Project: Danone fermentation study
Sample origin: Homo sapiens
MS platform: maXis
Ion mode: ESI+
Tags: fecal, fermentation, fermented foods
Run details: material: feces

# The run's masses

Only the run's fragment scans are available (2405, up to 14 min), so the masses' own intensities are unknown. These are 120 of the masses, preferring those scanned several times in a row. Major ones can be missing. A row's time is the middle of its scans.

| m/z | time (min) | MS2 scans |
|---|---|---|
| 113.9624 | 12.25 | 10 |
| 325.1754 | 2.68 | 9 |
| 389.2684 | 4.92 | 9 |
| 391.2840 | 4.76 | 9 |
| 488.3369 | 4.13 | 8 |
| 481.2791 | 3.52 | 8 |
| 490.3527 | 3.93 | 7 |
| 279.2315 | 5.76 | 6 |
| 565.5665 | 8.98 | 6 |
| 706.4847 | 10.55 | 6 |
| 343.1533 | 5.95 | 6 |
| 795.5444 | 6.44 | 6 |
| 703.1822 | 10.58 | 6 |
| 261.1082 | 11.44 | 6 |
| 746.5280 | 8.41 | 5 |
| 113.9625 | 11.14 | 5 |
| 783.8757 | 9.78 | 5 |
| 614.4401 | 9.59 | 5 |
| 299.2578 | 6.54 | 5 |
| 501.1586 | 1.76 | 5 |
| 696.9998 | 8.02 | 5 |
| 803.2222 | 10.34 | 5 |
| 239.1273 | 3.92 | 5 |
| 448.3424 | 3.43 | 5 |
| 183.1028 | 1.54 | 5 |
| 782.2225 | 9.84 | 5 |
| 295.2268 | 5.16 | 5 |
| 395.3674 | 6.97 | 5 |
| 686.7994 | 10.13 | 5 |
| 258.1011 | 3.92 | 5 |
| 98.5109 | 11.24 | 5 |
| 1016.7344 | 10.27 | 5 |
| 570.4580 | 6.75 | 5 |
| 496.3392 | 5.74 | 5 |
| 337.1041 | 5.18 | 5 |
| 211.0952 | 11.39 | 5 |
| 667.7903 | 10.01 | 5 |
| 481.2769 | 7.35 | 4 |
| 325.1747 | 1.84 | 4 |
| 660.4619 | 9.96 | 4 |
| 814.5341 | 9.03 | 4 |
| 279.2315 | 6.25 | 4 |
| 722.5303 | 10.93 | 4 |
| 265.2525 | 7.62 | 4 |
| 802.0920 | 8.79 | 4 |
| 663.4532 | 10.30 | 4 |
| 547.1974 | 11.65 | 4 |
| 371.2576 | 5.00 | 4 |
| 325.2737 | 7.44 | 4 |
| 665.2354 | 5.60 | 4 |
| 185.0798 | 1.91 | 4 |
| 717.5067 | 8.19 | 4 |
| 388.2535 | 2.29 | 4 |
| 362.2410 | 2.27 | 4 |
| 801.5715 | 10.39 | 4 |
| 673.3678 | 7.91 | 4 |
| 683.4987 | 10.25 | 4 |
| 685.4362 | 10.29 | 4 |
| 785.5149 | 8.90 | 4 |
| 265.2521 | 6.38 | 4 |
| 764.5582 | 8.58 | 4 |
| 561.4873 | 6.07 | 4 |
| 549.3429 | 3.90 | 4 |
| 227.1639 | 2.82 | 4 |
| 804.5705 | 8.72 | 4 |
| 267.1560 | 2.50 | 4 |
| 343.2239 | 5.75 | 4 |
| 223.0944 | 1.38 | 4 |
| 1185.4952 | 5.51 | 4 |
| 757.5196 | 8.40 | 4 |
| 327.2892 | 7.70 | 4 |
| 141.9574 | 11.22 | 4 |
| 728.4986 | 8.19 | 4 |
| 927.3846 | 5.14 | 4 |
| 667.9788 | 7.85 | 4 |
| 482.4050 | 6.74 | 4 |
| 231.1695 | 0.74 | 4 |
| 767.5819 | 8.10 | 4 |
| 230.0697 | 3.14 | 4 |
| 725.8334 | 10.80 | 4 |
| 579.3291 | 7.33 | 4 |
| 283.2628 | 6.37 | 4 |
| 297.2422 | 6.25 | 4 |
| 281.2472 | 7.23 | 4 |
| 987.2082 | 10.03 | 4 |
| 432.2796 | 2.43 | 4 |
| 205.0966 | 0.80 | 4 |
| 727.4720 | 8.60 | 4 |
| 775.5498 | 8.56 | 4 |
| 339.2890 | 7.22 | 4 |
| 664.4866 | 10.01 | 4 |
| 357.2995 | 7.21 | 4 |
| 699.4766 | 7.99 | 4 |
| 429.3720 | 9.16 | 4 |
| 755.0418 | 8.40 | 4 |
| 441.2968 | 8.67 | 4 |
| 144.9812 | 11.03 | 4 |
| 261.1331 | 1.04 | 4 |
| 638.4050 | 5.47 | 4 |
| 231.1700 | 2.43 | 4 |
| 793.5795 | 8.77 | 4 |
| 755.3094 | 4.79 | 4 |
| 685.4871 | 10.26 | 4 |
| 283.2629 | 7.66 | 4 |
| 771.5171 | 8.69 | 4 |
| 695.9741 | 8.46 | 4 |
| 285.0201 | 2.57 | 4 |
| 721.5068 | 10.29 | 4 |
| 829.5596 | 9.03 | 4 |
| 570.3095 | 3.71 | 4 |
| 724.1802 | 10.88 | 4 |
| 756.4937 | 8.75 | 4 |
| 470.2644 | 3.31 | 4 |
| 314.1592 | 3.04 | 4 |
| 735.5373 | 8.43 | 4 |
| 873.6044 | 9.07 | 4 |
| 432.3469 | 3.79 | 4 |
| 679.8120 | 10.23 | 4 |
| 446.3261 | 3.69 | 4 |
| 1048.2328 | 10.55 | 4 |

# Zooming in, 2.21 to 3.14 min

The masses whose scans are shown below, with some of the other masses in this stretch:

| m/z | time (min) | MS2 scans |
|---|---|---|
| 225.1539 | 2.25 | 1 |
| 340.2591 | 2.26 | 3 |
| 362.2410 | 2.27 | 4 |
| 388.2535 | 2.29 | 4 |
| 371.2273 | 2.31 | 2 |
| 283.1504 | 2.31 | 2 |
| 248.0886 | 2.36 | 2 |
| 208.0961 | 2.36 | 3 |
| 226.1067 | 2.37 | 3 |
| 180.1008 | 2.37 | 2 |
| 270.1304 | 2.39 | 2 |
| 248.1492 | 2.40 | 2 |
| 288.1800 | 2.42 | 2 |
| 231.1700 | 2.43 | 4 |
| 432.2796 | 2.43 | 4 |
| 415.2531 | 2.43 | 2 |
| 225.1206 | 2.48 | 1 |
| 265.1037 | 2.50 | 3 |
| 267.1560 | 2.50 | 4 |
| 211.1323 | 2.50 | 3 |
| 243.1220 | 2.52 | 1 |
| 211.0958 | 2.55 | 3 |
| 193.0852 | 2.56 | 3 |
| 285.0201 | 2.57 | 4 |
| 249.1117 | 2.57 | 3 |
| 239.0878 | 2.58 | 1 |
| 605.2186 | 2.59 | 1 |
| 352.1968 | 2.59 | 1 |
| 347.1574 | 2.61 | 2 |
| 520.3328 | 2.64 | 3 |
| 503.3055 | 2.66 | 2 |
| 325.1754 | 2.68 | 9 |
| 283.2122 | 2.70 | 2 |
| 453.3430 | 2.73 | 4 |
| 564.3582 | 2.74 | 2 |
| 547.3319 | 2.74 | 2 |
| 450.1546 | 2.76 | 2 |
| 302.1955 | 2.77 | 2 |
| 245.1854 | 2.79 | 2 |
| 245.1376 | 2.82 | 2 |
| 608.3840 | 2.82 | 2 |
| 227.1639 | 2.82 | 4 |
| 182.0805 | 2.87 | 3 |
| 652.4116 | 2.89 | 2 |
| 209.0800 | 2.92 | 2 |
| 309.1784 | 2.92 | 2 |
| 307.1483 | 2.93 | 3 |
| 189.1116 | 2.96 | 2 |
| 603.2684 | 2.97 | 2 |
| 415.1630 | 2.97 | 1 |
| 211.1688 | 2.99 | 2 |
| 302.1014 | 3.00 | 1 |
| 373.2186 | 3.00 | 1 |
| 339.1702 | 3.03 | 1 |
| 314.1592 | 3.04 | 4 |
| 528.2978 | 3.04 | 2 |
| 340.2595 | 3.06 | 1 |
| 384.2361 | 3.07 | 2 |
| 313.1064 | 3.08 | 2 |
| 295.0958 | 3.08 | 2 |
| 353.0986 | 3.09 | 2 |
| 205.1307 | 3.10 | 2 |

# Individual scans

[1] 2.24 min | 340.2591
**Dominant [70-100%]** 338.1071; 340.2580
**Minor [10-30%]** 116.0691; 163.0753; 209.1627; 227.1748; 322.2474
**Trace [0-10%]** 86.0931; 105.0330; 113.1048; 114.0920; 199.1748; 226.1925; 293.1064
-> Best ion formula, uncertain: C18H34N3O3+. This scan alone may not settle the call.

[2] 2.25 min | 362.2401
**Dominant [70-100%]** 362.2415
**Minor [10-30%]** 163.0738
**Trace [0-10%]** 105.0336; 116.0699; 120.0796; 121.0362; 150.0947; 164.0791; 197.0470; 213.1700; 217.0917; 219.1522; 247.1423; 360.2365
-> Best ion formula, uncertain: C18H33N3NaO3+. Another ion of the same compound would help confirm this. Estimated probability 0.63.
Fragment ions:
362.2415 C18H33N3NaO3+ (precursor)
163.0738 C10H11O2+
121.0362 C4H6N2NaO+
120.0796 C8H10N+
116.0699 C5H10NO2+
105.0336 C7H5O+

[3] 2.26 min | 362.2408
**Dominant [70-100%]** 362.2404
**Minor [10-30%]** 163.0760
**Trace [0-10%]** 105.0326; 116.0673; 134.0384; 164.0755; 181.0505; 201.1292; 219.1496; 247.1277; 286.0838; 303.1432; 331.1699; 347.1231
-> Best ion formula, uncertain: C18H33N3NaO3+. Another ion of the same compound would help confirm this.

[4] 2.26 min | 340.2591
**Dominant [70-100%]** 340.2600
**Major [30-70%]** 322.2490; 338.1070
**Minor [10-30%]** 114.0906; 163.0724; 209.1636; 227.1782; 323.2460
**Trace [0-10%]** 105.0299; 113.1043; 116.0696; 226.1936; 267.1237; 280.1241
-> Small ions: 116.0696 C5H10NO2+, 114.0906 C6H12NO+.

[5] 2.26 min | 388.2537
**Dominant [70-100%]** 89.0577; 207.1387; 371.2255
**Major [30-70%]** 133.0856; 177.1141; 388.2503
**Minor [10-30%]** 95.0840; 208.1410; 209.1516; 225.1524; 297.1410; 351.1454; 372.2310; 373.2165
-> Best ion formula, uncertain: C16H38NO9+. This scan alone may not settle the call.

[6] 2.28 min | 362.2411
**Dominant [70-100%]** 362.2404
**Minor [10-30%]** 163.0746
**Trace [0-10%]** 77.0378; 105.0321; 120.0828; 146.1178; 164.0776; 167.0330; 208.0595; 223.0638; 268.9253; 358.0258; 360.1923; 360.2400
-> Best ion formula, uncertain: C18H33N3NaO3+. Another ion of the same compound would help confirm this. Estimated probability 0.73.
Fragment ions:
362.2404 C18H33N3NaO3+ (precursor)
163.0746 C10H11O2+
146.1178 C7H16NO2+
105.0321 C7H5O+
77.0378 C6H5+

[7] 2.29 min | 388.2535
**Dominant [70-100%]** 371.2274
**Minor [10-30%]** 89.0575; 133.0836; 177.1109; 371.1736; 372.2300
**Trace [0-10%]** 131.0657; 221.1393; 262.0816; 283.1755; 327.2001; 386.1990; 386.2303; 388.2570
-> Best ion formula, uncertain: C16H38NO9+. This scan alone may not settle the call.

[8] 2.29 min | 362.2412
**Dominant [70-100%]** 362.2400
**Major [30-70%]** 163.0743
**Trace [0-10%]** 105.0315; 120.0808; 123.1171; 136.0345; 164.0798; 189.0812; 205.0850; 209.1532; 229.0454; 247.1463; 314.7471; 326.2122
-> Best ion formula, uncertain: C18H33N3NaO3+. Another ion of the same compound would help confirm this. Estimated probability 0.73.
Fragment ions:
362.2400 C18H33N3NaO3+ (precursor)
209.1532 C13H21O2+
163.0743 C10H11O2+
123.1171 C9H15+
120.0808 C8H10N+

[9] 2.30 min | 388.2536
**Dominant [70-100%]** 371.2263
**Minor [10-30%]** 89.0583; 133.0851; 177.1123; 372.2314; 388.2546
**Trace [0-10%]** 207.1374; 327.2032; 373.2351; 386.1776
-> Likely Octaethylene glycol, OCCOCCOCCOCCOCCOCCOCCOCCO (C16H34O9, [M+NH4]+). This scan alone may not settle the call. Estimated probability 0.79.
Possible structures for C16H34O9 [M+NH4]+ (probability):
0.79 Octaethylene glycol, OCCOCCOCCOCCOCCOCCOCCOCCO
0.21 other
Fragment ions:
388.2546 C16H38NO9+ (precursor)
371.2263 C16H35O9+
207.1374 C13H19O2+
177.1123 C8H17O4+ from *CCOCCOCCOCCO
133.0851 C6H13O3+ from *CCOCCOCCO
89.0583 C4H9O2+ from *CCOCCO

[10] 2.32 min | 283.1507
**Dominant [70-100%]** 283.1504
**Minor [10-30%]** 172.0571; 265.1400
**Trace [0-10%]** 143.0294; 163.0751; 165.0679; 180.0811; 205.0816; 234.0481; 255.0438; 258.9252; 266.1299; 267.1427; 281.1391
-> Neutral losses: H2O to 265.1400.

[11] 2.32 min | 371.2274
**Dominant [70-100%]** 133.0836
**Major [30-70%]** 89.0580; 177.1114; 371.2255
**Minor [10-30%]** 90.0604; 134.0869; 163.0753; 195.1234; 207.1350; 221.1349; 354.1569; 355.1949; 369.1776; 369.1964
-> Appears at about the same time as scan 9, and the two masses fit one molecule, C16H34O9, as [M+NH4]+ there and [M+H]+ here. That would make the ion C16H35O9+.

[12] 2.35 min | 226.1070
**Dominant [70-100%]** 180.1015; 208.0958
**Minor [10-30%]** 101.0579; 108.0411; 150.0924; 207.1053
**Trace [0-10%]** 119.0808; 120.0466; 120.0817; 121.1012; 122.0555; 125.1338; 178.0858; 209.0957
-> Ion formula C11H16NO4+; adduct and structure open. Estimated probability 0.99.
Fragment ions:
208.0958 C11H14NO3+
180.1015 C10H14NO2+
178.0858 C10H12NO2+
121.1012 C9H13+

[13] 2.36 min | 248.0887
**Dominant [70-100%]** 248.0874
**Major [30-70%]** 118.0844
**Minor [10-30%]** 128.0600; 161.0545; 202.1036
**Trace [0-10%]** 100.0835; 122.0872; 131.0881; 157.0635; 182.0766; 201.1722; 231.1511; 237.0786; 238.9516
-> Ion formula C11H15NNaO4+; adduct and structure open. Another ion of the same compound would help confirm this.

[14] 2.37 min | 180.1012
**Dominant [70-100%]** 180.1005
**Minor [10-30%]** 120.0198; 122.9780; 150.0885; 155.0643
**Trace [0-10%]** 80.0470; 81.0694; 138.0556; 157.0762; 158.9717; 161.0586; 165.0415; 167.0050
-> Ion formula C10H14NO2+; adduct and structure open. May be an in-source fragment.

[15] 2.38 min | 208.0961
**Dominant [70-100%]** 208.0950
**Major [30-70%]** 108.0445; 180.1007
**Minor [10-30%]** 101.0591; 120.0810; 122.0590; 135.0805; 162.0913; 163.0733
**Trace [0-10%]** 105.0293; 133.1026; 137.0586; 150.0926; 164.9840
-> Ion formula C11H14NO3+; adduct and structure open. Estimated probability 0.93.
Fragment ions:
208.0950 C11H14NO3+ (precursor)
180.1007 C10H14NO2+
162.0913 C10H12NO+
137.0586 C8H9O2+
135.0805 C9H11O+
122.0590 C7H8NO+
120.0810 C8H10N+
108.0445 C6H6NO+
101.0591 C5H9O2+

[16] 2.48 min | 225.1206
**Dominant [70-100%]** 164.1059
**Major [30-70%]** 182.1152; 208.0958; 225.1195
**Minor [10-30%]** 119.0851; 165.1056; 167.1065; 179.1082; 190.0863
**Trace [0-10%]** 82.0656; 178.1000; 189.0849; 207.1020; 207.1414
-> Neutral losses: HNCO to 182.1152. Small ions: 164.1059 C10H14NO+.

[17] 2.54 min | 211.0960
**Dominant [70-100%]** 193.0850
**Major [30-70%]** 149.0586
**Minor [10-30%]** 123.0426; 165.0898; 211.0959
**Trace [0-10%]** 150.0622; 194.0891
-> C11H15O4+; most likely C11H14O4 as [M+H]+. No structure assigned. Estimated probability 1.00.
Possible structures for C11H14O4 [M+H]+ (probability):
0.42 O=C(O)CCCCc1cc(O)cc(O)c1
0.08 5-34DiHydroxyPhenylValeric acid, O=C(O)CCCCc1ccc(O)c(O)c1
0.50 other
Fragment ions:
211.0959 C11H15O4+ (precursor)
193.0850 C11H13O3+
165.0898 C10H13O2+
149.0586 C9H9O2+
123.0426 C7H7O2+

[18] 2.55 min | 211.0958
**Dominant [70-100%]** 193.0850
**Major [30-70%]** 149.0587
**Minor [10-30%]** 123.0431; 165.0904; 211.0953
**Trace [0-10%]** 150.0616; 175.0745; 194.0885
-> Ion formula C11H15O4+; adduct and structure open. Estimated probability 1.00.
Fragment ions:
211.0953 C11H15O4+ (precursor)
193.0850 C11H13O3+
165.0904 C10H13O2+
149.0587 C9H9O2+
123.0431 C7H7O2+

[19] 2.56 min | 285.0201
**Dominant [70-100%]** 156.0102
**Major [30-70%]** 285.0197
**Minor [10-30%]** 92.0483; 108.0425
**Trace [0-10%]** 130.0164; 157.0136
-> Best structure, with high confidence: Sulfachloropyridazine, Nc1ccc(S(=O)(=O)Nc2ccc(Cl)nn2)cc1 (C10H9ClN4O2S, [M+H]+). Estimated probability 0.91. Likely class: Benzene and substituted derivatives.
Possible structures for C10H9ClN4O2S [M+H]+ (probability):
0.91 Sulfachloropyridazine, Nc1ccc(S(=O)(=O)Nc2ccc(Cl)nn2)cc1
0.04 Sulfaclozine, Nc1ccc(S(=O)(=O)Nc2cncc(Cl)n2)cc1
0.05 other
Fragment ions:
285.0197 C10H10ClN4O2S+ (precursor)
156.0102 C6H6NO2S+ from *S(=O)(=O)c1ccc(N)cc1
108.0425 C4H4N4+•
92.0483 C6H6N+ from *c1ccc(N)cc1

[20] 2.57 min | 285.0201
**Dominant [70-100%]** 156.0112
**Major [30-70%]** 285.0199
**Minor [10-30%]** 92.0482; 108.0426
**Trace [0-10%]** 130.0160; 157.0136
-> [M+H]+ of Sulfachloropyridazine (C10H9ClN4O2S); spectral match. Nc1ccc(S(=O)(=O)Nc2ccc(Cl)nn2)cc1 The spectrum does not separate it from Sulfaclozine (Nc1ccc(S(=O)(=O)Nc2cncc(Cl)n2)cc1).
Fragment ions:
285.0199 C10H10ClN4O2S+ (precursor)
156.0112 C6H6NO2S+
130.0160 C4H5ClN3+
108.0426 C4H4N4+•
92.0482 C6H6N+

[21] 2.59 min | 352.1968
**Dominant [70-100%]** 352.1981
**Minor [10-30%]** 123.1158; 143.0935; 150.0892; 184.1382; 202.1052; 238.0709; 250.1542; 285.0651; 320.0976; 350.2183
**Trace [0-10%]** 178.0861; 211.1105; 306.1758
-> Small ions: 123.1158 C9H15+.

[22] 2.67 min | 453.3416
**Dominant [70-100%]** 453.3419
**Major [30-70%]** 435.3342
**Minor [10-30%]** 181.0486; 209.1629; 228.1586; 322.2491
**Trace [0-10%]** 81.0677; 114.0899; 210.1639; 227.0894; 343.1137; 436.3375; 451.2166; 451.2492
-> Best ion formula, uncertain: C24H45N4O4+. This scan alone may not settle the call.

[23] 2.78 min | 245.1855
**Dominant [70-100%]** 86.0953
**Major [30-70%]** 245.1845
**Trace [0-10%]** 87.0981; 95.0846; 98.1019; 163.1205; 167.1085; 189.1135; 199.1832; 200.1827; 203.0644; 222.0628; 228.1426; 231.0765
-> C12H25N2O3+; most likely C12H24N2O3 as [M+H]+. No structure assigned. Estimated probability 0.90.
Possible structures for C12H24N2O3 [M+H]+ (probability):
0.10 Leucylleucine, CC(C)CC(N)C(=O)NC(CC(C)C)C(=O)O
0.10 H-Leu-Ile-OH, CCC(C)C(NC(=O)C(N)CC(C)C)C(=O)O
0.07 H-Ile-Leu-OH, CCC(C)C(N)C(=O)NC(CC(C)C)C(=O)O
0.04 Isoleucylisoleucine, CCC(C)C(N)C(=O)NC(C(=O)O)C(C)CC
0.69 other
Fragment ions:
245.1845 C12H25N2O3+ (precursor)
86.0953 C5H12N+

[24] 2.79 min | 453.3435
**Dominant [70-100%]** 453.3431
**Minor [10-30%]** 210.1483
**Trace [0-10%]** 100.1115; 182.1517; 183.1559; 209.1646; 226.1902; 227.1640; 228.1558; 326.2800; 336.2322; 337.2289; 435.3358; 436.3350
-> Ion formula C24H45N4O4+; adduct and structure open. Estimated probability 0.99.
Fragment ions:
453.3431 C24H45N4O4+ (precursor)
227.1640 C13H23O3+
226.1902 C12H24N3O+
210.1483 C12H20NO2+
209.1646 C12H21N2O+
100.1115 C6H14N+

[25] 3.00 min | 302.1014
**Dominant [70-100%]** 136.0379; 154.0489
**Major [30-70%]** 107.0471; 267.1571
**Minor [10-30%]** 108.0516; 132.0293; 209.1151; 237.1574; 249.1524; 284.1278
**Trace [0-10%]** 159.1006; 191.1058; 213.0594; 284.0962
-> Best ion formula, uncertain: C16H16NO5+. Estimated probability 0.57.
Fragment ions:
154.0489 C7H8NO3+
136.0379 C7H6NO2+
132.0293 C4H6NO4+

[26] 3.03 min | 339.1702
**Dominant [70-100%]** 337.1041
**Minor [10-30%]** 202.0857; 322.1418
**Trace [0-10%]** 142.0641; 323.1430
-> Best ion formula, uncertain: C20H23N2O3+. Much of the strong signal is not assigned to this ion.

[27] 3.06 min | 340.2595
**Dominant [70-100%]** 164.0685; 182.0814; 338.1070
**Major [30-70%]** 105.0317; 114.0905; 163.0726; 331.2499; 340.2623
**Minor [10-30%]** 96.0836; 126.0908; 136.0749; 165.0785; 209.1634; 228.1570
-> Small ions: 136.0749 C8H10NO+, 126.0908 C7H12NO+, 114.0905 C6H12NO+.

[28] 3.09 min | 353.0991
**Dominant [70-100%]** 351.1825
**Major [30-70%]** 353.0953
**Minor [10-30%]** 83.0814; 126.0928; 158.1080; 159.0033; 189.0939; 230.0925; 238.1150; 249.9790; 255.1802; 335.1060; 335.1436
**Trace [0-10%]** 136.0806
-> Best ion formula, uncertain: C18H18NaO6+. Another ion of the same compound would help confirm this.

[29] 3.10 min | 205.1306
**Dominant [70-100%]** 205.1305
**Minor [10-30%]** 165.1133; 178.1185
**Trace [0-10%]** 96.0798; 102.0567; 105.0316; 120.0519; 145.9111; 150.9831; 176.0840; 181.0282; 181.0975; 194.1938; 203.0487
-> Ion formula C10H18N2NaO+; adduct and structure open. This scan alone may not settle the call.

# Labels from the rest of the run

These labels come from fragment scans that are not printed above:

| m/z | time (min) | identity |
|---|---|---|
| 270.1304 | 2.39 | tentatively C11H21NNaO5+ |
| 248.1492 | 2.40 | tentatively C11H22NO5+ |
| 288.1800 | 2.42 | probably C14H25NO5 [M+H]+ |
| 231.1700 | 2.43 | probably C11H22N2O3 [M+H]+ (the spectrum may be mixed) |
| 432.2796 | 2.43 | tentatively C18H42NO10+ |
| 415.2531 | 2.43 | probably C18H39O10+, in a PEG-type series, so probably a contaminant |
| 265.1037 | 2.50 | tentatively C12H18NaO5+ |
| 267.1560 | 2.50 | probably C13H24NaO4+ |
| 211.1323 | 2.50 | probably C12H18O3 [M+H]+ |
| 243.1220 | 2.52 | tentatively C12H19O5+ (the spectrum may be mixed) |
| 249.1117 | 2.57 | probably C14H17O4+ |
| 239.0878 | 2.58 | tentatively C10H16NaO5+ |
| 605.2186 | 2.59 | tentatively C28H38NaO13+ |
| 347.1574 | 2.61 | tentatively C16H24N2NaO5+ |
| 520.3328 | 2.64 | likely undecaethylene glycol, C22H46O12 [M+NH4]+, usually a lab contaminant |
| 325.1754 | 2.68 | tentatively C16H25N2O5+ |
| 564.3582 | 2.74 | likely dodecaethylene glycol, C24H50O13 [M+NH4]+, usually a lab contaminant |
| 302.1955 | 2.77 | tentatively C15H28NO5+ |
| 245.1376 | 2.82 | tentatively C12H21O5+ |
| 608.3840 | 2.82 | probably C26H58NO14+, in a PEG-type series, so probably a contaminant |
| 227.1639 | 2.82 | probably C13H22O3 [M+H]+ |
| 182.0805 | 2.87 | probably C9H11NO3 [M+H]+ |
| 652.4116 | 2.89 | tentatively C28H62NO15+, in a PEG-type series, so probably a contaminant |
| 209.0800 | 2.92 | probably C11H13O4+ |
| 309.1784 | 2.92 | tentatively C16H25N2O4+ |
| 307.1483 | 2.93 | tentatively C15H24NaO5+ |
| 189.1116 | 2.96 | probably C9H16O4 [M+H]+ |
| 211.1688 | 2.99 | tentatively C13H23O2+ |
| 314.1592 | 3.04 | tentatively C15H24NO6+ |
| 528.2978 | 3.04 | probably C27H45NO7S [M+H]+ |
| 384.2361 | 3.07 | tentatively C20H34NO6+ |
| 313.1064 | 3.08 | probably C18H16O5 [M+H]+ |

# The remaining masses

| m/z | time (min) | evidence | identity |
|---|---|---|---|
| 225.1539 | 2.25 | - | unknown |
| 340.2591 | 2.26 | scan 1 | tentatively C18H34N3O3+ |
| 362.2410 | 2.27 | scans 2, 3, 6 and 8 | tentatively C18H33N3NaO3+ |
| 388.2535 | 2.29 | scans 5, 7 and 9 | likely Octaethylene glycol, C16H34O9 [M+NH4]+, usually a lab contaminant |
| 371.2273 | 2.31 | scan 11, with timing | probably [M+H]+ of the molecule that gives 388.2535 (likely Octaethylene glycol), usually a lab contaminant |
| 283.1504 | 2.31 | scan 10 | unknown |
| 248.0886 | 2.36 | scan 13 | probably C11H15NNaO4+ |
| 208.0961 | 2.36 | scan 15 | C11H14NO3+ |
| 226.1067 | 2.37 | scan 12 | C11H16NO4+ |
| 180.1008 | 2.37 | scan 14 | probably C10H14NO2+ |
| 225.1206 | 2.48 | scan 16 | unknown |
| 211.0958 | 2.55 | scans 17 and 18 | probably C11H14O4 [M+H]+ |
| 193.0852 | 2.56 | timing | probably [M+H-H2O]+ of the molecule that gives 211.0958 (C11H14O4) |
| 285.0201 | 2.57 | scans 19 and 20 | Sulfachloropyridazine, C10H9ClN4O2S [M+H]+, often an added standard |
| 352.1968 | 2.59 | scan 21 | unknown |
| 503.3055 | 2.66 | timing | probably [M+H]+ of the molecule that gives 520.3328 (likely undecaethylene glycol), usually a lab contaminant |
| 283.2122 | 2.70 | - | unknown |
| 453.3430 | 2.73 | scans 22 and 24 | tentatively C24H45N4O4+ |
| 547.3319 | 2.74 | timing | probably [M+H]+ of the molecule that gives 564.3582 (likely dodecaethylene glycol), usually a lab contaminant |
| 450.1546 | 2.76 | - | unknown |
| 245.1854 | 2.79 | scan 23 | probably C12H24N2O3 [M+H]+ |
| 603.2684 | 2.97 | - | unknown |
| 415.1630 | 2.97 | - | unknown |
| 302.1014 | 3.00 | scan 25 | tentatively C16H16NO5+ |
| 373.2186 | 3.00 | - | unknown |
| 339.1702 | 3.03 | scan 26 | tentatively C20H23N2O3+ (the spectrum may be mixed) |
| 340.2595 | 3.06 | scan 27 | unknown |
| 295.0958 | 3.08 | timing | probably [M+H-H2O]+ of the molecule that gives 313.1064 (C18H16O5) |
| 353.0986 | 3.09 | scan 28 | tentatively C18H18NaO6+ |
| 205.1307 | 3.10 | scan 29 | probably C10H18N2NaO+ |

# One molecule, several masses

- At 2.29 min, 2 masses probably come from one molecule, likely Octaethylene glycol (C16H34O9), usually a lab contaminant: 388.2535 [M+NH4]+ and 371.2273 [M+H]+.
- At 2.55 min, 2 masses probably come from one molecule, C11H14O4: 211.0958 [M+H]+ and 193.0852 [M+H-H2O]+.
- At 2.64 min, 2 masses probably come from one molecule, likely undecaethylene glycol (C22H46O12), usually a lab contaminant: 520.3328 [M+NH4]+ and 503.3055 [M+H]+.
- At 2.74 min, 2 masses probably come from one molecule, likely dodecaethylene glycol (C24H50O13), usually a lab contaminant: 564.3582 [M+NH4]+ and 547.3319 [M+H]+.
- At 3.08 min, 2 masses probably come from one molecule, C18H16O5: 313.1064 [M+H]+ and 295.0958 [M+H-H2O]+.